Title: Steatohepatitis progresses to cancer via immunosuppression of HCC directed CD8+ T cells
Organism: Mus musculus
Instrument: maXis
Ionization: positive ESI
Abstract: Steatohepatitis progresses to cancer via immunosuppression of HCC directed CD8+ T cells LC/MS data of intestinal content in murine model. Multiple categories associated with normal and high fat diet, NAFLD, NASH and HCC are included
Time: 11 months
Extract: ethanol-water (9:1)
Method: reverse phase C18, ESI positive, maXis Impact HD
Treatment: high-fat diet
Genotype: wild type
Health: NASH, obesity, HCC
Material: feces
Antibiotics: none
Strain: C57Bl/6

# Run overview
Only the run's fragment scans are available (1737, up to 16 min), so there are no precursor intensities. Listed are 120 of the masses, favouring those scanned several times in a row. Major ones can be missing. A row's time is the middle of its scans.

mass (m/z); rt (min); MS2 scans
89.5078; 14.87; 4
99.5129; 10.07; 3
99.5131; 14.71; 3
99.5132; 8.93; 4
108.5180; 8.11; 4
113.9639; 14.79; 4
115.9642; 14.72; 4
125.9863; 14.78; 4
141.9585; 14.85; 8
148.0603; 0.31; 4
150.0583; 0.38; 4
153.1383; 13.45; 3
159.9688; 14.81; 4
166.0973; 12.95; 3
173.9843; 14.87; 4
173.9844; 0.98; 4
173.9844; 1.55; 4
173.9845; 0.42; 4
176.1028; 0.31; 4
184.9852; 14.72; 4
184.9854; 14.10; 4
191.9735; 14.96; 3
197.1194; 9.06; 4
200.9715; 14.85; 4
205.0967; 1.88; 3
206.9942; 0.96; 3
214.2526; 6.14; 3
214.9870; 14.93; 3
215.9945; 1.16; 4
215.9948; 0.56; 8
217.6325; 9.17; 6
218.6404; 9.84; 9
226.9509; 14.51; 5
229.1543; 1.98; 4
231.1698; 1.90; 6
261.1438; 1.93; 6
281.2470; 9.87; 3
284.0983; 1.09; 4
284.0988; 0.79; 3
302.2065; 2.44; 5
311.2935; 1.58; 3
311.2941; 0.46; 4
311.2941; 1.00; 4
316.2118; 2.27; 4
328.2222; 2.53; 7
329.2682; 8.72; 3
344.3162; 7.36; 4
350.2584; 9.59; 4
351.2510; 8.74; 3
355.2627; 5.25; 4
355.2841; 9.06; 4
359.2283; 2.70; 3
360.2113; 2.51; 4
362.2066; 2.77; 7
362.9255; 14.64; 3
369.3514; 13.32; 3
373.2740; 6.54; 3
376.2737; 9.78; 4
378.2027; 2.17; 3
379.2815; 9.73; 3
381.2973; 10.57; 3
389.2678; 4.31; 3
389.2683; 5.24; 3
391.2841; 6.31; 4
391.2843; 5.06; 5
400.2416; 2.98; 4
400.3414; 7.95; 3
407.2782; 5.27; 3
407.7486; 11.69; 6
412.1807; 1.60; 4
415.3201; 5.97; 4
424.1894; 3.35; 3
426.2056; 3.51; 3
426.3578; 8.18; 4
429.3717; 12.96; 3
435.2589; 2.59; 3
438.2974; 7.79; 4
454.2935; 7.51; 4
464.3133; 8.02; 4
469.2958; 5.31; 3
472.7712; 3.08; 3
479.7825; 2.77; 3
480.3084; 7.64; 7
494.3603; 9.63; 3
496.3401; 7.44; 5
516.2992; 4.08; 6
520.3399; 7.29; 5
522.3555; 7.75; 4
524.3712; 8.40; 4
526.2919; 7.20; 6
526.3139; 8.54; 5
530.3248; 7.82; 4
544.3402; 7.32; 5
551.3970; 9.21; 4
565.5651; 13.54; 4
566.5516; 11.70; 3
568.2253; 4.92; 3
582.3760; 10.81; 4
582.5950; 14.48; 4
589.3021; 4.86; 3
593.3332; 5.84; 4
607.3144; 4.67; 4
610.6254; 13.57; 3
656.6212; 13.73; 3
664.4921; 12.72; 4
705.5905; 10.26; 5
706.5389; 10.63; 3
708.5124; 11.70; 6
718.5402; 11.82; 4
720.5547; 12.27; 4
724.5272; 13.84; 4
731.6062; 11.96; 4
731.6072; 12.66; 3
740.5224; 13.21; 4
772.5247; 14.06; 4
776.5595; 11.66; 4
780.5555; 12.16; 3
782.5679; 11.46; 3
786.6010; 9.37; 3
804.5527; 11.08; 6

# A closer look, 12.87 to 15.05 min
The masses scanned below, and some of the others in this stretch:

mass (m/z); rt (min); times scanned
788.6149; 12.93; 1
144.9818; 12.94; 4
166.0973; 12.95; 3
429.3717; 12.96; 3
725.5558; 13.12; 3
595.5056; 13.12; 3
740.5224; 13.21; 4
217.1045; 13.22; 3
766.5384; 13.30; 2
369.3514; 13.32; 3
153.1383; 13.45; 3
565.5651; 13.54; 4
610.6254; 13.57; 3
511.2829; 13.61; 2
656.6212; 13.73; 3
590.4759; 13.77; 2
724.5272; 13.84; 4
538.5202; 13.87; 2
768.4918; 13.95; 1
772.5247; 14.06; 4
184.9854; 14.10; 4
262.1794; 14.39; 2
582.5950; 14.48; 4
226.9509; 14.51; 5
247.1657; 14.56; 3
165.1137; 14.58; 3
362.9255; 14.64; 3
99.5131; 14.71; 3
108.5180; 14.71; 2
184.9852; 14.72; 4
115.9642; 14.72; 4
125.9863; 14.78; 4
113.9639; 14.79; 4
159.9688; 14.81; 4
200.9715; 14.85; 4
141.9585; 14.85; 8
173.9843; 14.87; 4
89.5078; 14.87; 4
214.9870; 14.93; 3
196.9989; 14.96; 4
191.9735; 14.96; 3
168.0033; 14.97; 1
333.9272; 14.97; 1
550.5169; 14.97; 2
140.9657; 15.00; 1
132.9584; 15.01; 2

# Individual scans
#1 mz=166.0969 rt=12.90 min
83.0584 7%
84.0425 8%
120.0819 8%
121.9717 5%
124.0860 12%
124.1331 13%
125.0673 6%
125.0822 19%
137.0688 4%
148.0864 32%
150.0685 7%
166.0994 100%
Precursor loses H2O to 148.0864, C2H2O to 124.0860. Small ions: 148.0864 C8H10N3+.

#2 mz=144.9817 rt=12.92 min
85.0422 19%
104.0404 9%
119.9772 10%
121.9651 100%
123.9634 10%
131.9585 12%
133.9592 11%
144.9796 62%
Likely inorganic or metal-containing ion.

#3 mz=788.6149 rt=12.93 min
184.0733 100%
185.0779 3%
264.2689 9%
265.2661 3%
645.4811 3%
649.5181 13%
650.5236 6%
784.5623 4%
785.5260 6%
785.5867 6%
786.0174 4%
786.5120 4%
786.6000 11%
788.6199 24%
Fragments are those of a phosphatidylcholine. Mass fits PC 36:1, C44H86NO8P, as [M+H]+.
Peak assignments:
184.0733: C5H15NO4P+
264.2689: C18H34N+
649.5181: C36H74O7P+ (loss of C8H13NO)
788.6199: C44H87NO8P+ (precursor)

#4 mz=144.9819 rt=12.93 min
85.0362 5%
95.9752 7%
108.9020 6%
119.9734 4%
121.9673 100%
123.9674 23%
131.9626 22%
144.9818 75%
Likely inorganic or metal-containing ion.

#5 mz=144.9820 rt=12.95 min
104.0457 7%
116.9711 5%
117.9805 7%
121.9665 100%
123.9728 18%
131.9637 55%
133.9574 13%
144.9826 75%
Likely inorganic or metal-containing ion.

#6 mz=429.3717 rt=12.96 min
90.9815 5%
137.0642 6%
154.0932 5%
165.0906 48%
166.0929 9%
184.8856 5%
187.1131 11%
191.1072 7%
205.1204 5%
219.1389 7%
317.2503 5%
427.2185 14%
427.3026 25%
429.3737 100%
Ion formula probably C29H49O2+.

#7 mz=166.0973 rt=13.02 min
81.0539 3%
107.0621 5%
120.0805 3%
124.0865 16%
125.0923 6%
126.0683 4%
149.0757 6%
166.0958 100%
Precursor loses C2H2O to 124.0865. Small ions: 124.0865 C6H10N3+, 120.0805 C8H10N+.

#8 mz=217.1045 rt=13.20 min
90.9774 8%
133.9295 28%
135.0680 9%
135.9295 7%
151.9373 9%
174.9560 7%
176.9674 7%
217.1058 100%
Likely inorganic or metal-containing ion. This scan alone may not settle the call.

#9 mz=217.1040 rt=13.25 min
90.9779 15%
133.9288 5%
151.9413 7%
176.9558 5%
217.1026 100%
Likely inorganic or metal-containing ion. This scan alone may not settle the call.

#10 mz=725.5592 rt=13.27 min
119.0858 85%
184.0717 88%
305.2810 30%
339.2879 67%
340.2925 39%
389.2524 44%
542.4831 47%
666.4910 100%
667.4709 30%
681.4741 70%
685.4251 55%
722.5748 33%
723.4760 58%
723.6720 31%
Ion formula probably C41H78N2O6P+.

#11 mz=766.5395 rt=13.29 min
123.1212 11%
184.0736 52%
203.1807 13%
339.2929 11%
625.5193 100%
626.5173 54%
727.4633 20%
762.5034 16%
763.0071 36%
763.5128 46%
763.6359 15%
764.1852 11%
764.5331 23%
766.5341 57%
Ion formula probably C43H77NO8P+. Likely class: Glycerophospholipids.
Peak assignments:
184.0736: C5H15NO4P+
339.2929: C24H37N+•
625.5193: C41H69O4+ (loss of C2H8NO4P)
766.5341: C43H77NO8P+ (precursor)

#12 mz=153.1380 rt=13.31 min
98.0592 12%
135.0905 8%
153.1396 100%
Ion formula probably C9H17N2+. This scan alone may not settle the call.

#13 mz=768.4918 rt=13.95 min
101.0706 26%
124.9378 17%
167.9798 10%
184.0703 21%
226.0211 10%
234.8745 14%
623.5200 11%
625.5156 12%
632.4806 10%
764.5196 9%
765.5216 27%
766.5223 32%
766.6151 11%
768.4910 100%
Small ions: 101.0706 C4H9N2O+.

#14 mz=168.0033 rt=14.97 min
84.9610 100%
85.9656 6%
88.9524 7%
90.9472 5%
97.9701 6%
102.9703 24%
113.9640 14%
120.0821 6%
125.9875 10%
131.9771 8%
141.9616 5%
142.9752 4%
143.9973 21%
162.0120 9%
Likely inorganic or metal-containing ion.

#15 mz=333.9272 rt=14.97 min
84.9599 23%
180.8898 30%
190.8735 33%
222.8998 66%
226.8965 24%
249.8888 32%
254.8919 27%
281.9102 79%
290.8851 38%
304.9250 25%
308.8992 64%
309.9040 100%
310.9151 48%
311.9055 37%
Likely inorganic or metal-containing ion.

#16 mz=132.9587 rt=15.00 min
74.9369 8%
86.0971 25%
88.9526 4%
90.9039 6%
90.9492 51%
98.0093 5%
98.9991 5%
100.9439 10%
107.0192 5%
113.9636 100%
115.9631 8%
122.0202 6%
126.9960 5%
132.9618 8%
Likely inorganic or metal-containing ion.

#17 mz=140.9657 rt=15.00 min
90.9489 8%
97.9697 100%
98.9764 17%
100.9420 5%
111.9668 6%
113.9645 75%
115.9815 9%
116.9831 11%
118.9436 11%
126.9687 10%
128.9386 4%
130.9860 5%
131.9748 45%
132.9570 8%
Likely inorganic or metal-containing ion.

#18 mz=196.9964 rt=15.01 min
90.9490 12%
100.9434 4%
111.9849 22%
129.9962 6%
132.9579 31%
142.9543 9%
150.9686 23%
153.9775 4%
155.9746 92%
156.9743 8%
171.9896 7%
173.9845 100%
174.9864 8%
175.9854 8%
Likely inorganic or metal-containing ion.

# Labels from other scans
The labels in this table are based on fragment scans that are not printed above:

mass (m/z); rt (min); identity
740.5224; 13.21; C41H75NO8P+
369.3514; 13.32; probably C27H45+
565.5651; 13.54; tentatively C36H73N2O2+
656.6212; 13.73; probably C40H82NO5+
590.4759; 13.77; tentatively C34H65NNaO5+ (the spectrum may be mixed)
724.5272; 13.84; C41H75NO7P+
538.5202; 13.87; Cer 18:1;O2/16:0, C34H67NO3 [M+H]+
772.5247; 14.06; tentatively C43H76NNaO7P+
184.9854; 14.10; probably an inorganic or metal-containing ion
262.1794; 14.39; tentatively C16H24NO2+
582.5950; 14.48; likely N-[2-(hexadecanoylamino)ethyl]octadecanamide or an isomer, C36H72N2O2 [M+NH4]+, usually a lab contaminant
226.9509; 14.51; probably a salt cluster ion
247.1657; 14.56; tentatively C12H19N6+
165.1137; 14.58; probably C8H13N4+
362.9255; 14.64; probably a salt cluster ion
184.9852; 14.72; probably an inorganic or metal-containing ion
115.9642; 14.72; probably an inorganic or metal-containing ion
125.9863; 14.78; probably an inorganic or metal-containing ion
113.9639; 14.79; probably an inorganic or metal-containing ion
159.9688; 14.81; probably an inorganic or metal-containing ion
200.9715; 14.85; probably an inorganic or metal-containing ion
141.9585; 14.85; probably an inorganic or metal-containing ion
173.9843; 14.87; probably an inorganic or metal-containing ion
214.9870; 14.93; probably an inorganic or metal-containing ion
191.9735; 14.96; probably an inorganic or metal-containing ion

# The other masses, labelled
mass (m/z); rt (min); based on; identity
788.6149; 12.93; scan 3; PC 36:1, C44H86NO8P [M+H]+
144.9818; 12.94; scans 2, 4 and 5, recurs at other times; probably an inorganic or metal-containing ion (perhaps background, or a peak's tail)
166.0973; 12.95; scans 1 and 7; unknown
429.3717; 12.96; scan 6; tentatively C29H49O2+
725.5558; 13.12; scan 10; tentatively C41H78N2O6P+
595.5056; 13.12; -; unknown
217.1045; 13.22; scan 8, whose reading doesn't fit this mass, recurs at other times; unknown (perhaps background, or a peak's tail)
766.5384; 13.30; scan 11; tentatively C43H77NO8P+
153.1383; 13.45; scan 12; tentatively C9H17N2+
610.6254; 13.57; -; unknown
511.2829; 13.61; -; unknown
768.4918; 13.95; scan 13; unknown
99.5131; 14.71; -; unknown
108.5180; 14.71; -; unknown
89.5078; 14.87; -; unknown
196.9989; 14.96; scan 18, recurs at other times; probably an inorganic or metal-containing ion (perhaps background, or a peak's tail)
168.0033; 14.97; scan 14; probably an inorganic or metal-containing ion
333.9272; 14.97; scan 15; probably an inorganic or metal-containing ion
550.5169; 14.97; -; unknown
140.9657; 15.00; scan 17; probably an inorganic or metal-containing ion
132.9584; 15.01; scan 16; probably an inorganic or metal-containing ion